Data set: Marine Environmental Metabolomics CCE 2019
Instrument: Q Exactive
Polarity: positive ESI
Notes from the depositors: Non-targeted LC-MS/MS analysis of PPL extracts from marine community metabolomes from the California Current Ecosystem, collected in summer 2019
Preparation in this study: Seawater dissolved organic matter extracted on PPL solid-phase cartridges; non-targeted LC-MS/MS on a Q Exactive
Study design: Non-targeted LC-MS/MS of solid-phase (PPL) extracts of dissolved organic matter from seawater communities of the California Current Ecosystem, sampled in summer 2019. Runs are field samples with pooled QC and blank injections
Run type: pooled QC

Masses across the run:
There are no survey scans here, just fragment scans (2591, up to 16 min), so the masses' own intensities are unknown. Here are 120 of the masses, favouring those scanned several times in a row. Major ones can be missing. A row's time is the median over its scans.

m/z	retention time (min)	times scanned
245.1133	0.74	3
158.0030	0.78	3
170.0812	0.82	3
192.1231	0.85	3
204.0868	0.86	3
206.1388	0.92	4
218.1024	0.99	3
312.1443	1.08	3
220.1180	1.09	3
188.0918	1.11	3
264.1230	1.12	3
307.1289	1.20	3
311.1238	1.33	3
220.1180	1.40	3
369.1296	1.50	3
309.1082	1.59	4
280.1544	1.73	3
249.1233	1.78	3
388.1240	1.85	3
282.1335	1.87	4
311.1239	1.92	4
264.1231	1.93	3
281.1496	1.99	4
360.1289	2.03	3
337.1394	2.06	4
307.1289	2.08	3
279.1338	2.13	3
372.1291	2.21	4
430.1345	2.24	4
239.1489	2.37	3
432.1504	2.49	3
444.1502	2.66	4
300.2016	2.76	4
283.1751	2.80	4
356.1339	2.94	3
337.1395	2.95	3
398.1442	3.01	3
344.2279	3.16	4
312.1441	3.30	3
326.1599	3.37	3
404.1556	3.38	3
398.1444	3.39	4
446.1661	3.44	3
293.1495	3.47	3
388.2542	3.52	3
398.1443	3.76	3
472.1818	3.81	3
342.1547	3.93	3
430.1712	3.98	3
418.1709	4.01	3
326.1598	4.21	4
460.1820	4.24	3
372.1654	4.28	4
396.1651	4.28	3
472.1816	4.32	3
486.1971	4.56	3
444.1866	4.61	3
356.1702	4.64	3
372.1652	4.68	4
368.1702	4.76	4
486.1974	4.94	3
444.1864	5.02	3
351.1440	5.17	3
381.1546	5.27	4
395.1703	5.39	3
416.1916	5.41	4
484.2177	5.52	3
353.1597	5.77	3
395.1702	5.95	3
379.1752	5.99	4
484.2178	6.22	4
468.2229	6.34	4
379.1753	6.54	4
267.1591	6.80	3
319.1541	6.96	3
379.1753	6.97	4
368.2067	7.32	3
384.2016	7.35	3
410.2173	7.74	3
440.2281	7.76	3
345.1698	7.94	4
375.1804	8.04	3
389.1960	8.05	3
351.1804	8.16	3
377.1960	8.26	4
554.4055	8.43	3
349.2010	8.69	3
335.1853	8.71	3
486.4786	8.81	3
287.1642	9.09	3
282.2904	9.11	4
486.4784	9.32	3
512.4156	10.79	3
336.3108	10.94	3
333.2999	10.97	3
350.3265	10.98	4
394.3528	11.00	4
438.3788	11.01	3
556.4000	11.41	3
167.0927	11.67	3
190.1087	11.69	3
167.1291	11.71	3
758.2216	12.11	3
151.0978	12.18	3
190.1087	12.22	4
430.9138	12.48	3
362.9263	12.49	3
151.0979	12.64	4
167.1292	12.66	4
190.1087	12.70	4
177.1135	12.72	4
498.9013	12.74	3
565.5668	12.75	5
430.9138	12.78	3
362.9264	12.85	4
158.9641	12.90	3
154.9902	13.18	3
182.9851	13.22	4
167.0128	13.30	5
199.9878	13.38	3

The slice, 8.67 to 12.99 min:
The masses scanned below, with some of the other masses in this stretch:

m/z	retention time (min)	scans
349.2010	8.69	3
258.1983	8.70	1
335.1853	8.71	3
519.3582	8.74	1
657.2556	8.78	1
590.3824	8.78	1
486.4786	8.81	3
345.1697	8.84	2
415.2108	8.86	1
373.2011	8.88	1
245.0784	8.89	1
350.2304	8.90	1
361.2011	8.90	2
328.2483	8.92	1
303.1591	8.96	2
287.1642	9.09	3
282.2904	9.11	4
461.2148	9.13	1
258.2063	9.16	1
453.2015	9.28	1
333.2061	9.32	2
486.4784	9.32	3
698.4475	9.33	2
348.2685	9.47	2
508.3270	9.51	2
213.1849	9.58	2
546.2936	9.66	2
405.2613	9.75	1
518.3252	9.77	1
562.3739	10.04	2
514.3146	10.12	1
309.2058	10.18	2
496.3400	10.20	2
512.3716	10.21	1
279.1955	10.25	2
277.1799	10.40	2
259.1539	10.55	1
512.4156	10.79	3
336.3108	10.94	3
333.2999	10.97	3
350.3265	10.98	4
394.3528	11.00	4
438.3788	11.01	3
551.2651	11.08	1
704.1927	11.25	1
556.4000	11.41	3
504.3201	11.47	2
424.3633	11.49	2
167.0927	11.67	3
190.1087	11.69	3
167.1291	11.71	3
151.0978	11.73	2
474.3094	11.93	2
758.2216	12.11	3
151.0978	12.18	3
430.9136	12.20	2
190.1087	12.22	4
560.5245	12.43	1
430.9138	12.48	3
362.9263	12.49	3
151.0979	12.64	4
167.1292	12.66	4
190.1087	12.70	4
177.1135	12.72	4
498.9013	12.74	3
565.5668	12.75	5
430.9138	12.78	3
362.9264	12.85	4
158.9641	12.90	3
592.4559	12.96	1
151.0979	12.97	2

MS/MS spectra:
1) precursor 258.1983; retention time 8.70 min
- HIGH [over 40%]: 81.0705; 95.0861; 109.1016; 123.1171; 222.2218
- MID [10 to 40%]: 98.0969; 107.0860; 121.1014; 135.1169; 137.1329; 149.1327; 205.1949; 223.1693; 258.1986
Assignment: Candidate ion formulas, none certain: C15H29ClN+, score 0.08. Losses from the precursor: HCl to 222.2218. Low-mass fragments fit 149.1327 C11H17+, 137.1329 C10H17+, 135.1169 C10H15+, 123.1171 C9H15+, 121.1014 C9H13+, 109.1016 C8H13+, 107.0860 C8H11+, 98.0969 C6H12N+, 95.0861 C7H11+, 81.0705 C6H9+.

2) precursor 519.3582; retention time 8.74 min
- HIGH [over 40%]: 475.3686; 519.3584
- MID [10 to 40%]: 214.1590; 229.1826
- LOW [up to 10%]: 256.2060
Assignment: C33H47N2O3+; most likely C33H46N2O3 as [M+H]+. No structure assigned.
Assigned peaks:
214.1590 C15H20N+
229.1826 C16H23N+•
256.2060 C18H26N+
475.3686 C32H47N2O+
519.3584 C33H47N2O3+ (precursor)

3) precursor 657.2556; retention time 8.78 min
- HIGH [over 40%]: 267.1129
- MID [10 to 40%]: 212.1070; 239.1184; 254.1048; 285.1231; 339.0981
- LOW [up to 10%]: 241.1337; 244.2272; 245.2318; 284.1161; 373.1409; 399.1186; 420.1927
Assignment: Ion formula probably C35H37N4O9+. Class: Tetrapyrroles and derivatives.
Assigned peaks:
212.1070 C14H14NO+
239.1184 C15H15N2O+
241.1337 C15H17N2O+
267.1129 C16H15N2O2+
339.0981 C18H15N2O5+
373.1409 C19H21N2O6+
420.1927 C24H26N3O4+

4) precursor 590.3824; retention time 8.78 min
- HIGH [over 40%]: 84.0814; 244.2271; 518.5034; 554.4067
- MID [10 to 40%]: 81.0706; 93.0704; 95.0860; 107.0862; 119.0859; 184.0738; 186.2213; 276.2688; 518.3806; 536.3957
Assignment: Losses from the precursor: HCl to 554.4067. Low-mass fragments fit 119.0859 C9H11+, 107.0862 C8H11+, 95.0860 C7H11+, 93.0704 C7H9+, 84.0814 C5H10N+, 81.0706 C6H9+.

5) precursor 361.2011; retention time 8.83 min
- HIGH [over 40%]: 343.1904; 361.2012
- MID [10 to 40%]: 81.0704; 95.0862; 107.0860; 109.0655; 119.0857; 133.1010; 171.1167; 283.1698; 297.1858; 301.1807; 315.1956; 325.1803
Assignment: Ion formula C21H29O5+; adduct and structure open.
Assigned peaks:
81.0704 C6H9+
95.0862 C7H11+
107.0860 C8H11+
109.0655 C7H9O+
119.0857 C9H11+
171.1167 C13H15+
283.1698 C19H23O2+
297.1858 C20H25O2+
301.1807 C19H25O3+
315.1956 C20H27O3+
325.1803 C21H25O3+
361.2012 C21H29O5+ (precursor)

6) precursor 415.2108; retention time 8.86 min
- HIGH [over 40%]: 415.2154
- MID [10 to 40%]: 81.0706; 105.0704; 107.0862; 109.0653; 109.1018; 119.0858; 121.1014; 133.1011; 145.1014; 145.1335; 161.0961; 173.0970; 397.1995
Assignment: Ion formula probably C24H31O6+.
Assigned peaks:
81.0706 C6H9+
105.0704 C8H9+
107.0862 C8H11+
109.0653 C7H9O+
109.1018 C8H13+
119.0858 C9H11+
121.1014 C9H13+
161.0961 C11H13O+
173.0970 C12H13O+
415.2154 C24H31O6+ (precursor)

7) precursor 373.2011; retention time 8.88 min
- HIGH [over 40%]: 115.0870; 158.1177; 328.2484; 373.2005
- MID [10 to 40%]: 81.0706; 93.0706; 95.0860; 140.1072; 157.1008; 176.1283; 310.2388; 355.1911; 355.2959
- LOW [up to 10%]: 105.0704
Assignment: Ion formula C22H29O5+; adduct and structure open. A better scan would help confirm this. Much of the strong signal is not assigned to this ion.

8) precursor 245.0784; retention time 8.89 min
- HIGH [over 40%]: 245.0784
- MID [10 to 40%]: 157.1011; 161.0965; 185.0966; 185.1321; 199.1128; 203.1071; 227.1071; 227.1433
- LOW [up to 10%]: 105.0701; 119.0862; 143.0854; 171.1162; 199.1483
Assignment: Ion formula probably C12H14NaO4+.

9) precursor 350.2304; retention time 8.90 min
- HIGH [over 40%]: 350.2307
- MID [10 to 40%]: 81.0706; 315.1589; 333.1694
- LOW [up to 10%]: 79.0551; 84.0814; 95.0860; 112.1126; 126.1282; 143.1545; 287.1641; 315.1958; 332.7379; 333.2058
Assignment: Ion formula probably C18H33NNaO4+. Another ion of the same compound would help confirm this.
Assigned peaks:
79.0551 C6H7+
81.0706 C6H9+
84.0814 C5H10N+
95.0860 C7H11+
112.1126 C7H14N+
126.1282 C8H16N+
333.2058 C18H30NaO4+
350.2307 C18H33NNaO4+ (precursor)

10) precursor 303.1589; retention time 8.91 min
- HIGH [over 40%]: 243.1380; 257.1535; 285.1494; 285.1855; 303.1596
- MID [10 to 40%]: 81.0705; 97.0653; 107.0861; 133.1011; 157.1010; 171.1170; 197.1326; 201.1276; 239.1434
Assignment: Ion formula C18H23O4+; adduct and structure open.
Assigned peaks:
81.0705 C6H9+
97.0653 C6H9O+
107.0861 C8H11+
157.1010 C12H13+
171.1170 C13H15+
197.1326 C15H17+
201.1276 C14H17O+
239.1434 C17H19O+
243.1380 C16H19O2+
285.1494 C18H21O3+
303.1596 C18H23O4+ (precursor)

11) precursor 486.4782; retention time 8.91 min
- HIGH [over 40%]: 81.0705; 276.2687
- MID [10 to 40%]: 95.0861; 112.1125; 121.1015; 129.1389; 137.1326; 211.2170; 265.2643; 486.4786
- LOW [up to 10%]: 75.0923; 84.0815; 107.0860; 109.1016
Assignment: C32H60N3+; most likely C32H59N3 as [M+H]+. No structure assigned.
Ranked candidates for C32H59N3 [M+H]+:
CC(C)=CCCC(C)=CCCC(C)=CCNCCCCNCCCNCC=C(C)CCC=C(C)C (in silico) 0.07
CC(C)=CCCC(C)=CCCC(C)=CCNCCCCN(CC=C(C)CCC=C(C)C)CCCN (in silico) 0.03
something else 0.90
Assigned peaks:
75.0923 C3H11N2+
81.0705 C6H9+
84.0815 C5H10N+
95.0861 C7H11+
107.0860 C8H11+
109.1016 C8H13+
112.1125 C7H14N+
121.1015 C9H13+
129.1389 C7H17N2+
137.1326 C10H17+
211.2170 C13H27N2+
265.2643 C17H33N2+
276.2687 C19H34N+
486.4786 C32H60N3+ (precursor)

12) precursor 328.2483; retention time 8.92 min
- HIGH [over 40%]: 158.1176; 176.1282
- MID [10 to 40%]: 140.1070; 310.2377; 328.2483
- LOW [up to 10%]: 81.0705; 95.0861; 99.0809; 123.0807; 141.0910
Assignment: [M+H]+ of C18H33NO4; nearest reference CC(C)CC1NC(=O)CCCCCCCC(C)OC(=O)CC1O, or a close isomer.
Assigned peaks:
123.0807 C8H11O+
140.1070 C8H14NO+
158.1176 C8H16NO2+
176.1282 C8H18NO3+
328.2483 C18H34NO4+ (precursor)

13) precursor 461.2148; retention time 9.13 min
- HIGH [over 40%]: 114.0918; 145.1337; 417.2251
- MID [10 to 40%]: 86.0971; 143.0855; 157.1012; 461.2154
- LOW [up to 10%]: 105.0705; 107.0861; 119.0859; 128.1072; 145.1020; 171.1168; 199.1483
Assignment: Candidate ion formulas, none certain: C21H29N6O6+, score 0.43. Low-mass fragments fit 157.1012 C12H13+, 145.1337 C7H17N2O+, 128.1072 C7H14NO+, 119.0859 C9H11+, 114.0918 C6H12NO+, 107.0861 C8H11+, 105.0705 C8H9+, 86.0971 C5H12N+.

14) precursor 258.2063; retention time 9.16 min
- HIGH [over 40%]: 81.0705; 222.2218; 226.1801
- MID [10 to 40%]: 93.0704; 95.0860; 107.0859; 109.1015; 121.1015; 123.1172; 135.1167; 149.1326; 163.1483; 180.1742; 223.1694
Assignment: Ion formula C14H28NO3+; adduct and structure open.
Assigned peaks:
81.0705 C6H9+
93.0704 C7H9+
95.0860 C7H11+
107.0859 C8H11+
109.1015 C8H13+
121.1015 C9H13+
123.1172 C9H15+
135.1167 C10H15+
149.1326 C11H17+
163.1483 C12H19+
223.1694 C14H23O2+
226.1801 C13H24NO2+

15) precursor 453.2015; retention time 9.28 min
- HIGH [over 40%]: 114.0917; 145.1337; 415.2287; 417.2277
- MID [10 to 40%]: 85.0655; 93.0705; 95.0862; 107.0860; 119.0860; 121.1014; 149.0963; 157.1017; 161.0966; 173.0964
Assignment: Low-mass fragments fit 157.1017 C12H13+, 149.0963 C10H13O+, 145.1337 C7H17N2O+, 121.1014 C9H13+, 119.0860 C9H11+, 114.0917 C6H12NO+, 107.0860 C8H11+, 95.0862 C7H11+, 93.0705 C7H9+, 85.0655 C5H9O+.

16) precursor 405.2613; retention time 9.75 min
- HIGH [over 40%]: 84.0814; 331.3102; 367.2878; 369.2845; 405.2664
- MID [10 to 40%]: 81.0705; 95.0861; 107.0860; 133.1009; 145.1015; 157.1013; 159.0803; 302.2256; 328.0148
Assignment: Low-mass fragments fit 157.1013 C12H13+, 107.0860 C8H11+, 95.0861 C7H11+, 84.0814 C5H10N+, 81.0705 C6H9+.

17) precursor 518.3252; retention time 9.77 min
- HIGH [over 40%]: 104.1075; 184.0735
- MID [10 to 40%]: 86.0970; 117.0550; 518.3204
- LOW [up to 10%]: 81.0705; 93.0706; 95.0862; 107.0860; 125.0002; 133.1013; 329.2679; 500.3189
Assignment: [M+H]+ of LPC 18:3, C26H48NO7P (rule-based lipid annotation). Double-bond position and branching are not determined.
Assigned peaks:
81.0705 C6H9+
86.0970 C5H12N+
93.0706 C7H9+
95.0862 C7H11+
104.1075 C5H14NO+
107.0860 C8H11+
117.0550 C5H9O3+
125.0002 C2H6O4P+
184.0735 C5H15NO4P+
518.3204 C26H49NO7P+ (precursor)

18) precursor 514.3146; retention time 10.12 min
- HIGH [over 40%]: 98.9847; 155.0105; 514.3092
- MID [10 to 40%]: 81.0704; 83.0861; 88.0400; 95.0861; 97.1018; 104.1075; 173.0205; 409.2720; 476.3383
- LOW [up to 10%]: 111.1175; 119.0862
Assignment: Candidate ion formulas, none certain: C23H49NO9P+, score 0.11. Low-mass fragments fit 119.0862 C9H11+, 111.1175 C8H15+, 104.1075 C5H14NO+, 97.1018 C7H13+, 95.0861 C7H11+, 88.0400 C3H6NO2+, 83.0861 C6H11+, 81.0704 C6H9+.

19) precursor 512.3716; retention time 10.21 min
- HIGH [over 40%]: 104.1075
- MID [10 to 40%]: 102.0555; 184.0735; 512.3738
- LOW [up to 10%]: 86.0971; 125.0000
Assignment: C25H55NO7P+; most likely C25H54NO7P as [M+H]+. No structure assigned. Class: Glycerophospholipids.
Ranked candidates for C25H54NO7P [M+H]+:
1-O-(2-methoxyhexadecyl)-glycerol-3-phosphocholine, CCCCCCCCCCCCCCC(COCC(O)COP(=O)([O-])OCC[N+](C)(C)C)OC 0.24
something else 0.76
Assigned peaks:
86.0971 C5H12N+
102.0555 C4H8NO2+
104.1075 C5H14NO+
125.0000 C2H6O4P+
184.0735 C5H15NO4P+
512.3738 C25H55NO7P+ (precursor)

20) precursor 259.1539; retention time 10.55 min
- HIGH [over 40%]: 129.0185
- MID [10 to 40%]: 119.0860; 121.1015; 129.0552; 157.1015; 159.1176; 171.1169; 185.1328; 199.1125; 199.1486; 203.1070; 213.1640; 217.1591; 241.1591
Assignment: C13H23O5+; most likely C13H22O5 as [M+H]+. No structure assigned. A better scan would help confirm this.
Ranked candidates for C13H22O5 [M+H]+:
dibutyl 2-acetylpropanedioate, CCCCOC(=O)C(C(C)=O)C(=O)OCCCC 0.11
dibutyl 3-oxopentanedioate, CCCCOC(=O)CC(=O)CC(=O)OCCCC 0.03
something else 0.86
Assigned peaks:
119.0860 C9H11+
121.1015 C9H13+
129.0185 C5H5O4+
129.0552 C6H9O3+
157.1015 C12H13+
159.1176 C12H15+

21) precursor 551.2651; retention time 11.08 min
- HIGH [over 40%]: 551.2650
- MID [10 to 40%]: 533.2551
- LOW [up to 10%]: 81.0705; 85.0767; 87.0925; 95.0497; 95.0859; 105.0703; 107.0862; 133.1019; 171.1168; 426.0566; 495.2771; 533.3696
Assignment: C33H35N4O4+; most likely C33H34N4O4 as [M+H]+. No structure assigned. Class: Tetrapyrroles and derivatives. A better scan would help confirm this.
Assigned peaks:
81.0705 C6H9+
85.0767 C4H9N2+
87.0925 C4H11N2+
95.0497 C6H7O+
95.0859 C7H11+
105.0703 C8H9+
107.0862 C8H11+
171.1168 C13H15+
495.2771 C31H35N4O2+
533.2551 C33H33N4O3+
551.2650 C33H35N4O4+ (precursor)

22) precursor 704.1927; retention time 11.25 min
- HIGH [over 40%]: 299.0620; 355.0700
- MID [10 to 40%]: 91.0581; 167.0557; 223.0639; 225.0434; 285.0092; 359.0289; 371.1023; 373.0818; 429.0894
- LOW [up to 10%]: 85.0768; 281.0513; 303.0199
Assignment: Likely siloxane background ion.

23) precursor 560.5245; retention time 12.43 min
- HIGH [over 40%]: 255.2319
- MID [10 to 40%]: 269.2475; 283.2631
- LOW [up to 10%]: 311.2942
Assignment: C33H70NO5+; most likely C33H66O5 as [M+NH4]+. No structure assigned. Class: Fatty Acyls.
Assigned peaks:
255.2319 C16H31O2+

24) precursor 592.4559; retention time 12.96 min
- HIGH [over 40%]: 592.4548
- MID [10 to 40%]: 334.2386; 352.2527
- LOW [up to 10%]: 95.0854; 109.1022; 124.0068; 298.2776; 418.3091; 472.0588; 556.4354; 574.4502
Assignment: Ion formula C33H63NNaO6+; adduct and structure open. Another ion of the same compound would help confirm this.

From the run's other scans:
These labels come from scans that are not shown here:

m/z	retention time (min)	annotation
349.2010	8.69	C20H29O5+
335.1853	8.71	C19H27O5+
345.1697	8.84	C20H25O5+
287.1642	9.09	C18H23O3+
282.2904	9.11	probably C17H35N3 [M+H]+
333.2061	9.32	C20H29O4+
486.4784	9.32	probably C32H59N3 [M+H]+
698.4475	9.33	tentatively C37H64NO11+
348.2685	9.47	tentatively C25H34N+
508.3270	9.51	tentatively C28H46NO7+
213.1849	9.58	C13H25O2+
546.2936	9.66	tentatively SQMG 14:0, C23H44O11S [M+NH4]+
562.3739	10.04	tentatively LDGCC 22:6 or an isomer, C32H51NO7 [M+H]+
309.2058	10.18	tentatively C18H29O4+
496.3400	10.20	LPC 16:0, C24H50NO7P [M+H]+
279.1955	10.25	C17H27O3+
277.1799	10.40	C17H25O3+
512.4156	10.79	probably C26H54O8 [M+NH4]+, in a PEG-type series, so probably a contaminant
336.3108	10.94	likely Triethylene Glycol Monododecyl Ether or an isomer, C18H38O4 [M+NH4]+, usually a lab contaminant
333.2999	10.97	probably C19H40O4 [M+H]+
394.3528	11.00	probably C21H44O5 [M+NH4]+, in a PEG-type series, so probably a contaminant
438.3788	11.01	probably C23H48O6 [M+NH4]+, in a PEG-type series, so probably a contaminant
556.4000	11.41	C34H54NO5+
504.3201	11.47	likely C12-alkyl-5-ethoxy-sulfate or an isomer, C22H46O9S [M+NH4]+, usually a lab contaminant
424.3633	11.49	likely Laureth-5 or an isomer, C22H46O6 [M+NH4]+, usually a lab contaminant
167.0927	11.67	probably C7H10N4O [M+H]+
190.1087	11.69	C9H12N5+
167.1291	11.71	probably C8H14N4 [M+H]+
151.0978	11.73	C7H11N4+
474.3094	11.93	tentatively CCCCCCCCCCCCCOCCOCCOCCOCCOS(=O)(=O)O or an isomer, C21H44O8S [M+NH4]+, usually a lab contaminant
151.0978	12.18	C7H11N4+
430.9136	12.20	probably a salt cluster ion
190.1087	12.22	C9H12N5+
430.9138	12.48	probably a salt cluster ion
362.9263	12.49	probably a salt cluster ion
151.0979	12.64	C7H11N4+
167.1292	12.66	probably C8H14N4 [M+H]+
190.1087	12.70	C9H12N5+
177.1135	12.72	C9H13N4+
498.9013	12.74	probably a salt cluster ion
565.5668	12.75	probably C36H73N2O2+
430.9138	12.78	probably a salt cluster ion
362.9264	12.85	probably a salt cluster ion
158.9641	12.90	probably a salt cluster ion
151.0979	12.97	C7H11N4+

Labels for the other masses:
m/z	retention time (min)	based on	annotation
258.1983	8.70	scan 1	no label
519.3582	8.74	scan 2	probably C33H46N2O3 [M+H]+
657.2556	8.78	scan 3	tentatively C35H37N4O9+
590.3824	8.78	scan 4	no label
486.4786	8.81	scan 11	probably C32H59N3 [M+H]+
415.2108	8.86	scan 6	tentatively C24H31O6+
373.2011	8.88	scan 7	probably C22H29O5+ (the spectrum may be mixed)
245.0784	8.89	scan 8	tentatively C12H14NaO4+
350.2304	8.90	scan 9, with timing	probably [M+Na]+ of the molecule that gives 328.2483 (tentatively CC(C)CC1NC(=O)CCCCCCCC(C)OC(=O)CC1O or an isomer)
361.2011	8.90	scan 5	C21H29O5+
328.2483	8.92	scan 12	tentatively CC(C)CC1NC(=O)CCCCCCCC(C)OC(=O)CC1O or an isomer, C18H33NO4 [M+H]+
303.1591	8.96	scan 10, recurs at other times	C18H23O4+ (perhaps background, or a peak's tail)
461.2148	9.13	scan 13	no label
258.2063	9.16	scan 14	C14H28NO3+
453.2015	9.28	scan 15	no label
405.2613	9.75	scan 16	no label
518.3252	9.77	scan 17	LPC 18:3, C26H48NO7P [M+H]+
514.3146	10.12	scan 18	no label
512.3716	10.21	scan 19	probably C25H54NO7P [M+H]+
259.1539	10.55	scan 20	probably C13H22O5 [M+H]+
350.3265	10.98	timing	probably [M+NH4]+ of the molecule that gives 333.2999 (C19H40O4)
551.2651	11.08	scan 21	probably C33H34N4O4 [M+H]+
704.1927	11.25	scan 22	probably a siloxane background ion
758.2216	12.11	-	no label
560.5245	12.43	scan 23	probably C33H66O5 [M+NH4]+
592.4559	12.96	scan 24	probably C33H63NNaO6+

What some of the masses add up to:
- At 8.92 min, 2 masses probably come from one molecule, tentatively CC(C)CC1NC(=O)CCCCCCCC(C)OC(=O)CC1O or an isomer (C18H33NO4): 328.2483 [M+H]+ and 350.2304 [M+Na]+.
- At 10.97 min, 2 masses probably come from one molecule, C19H40O4: 333.2999 [M+H]+ and 350.3265 [M+NH4]+.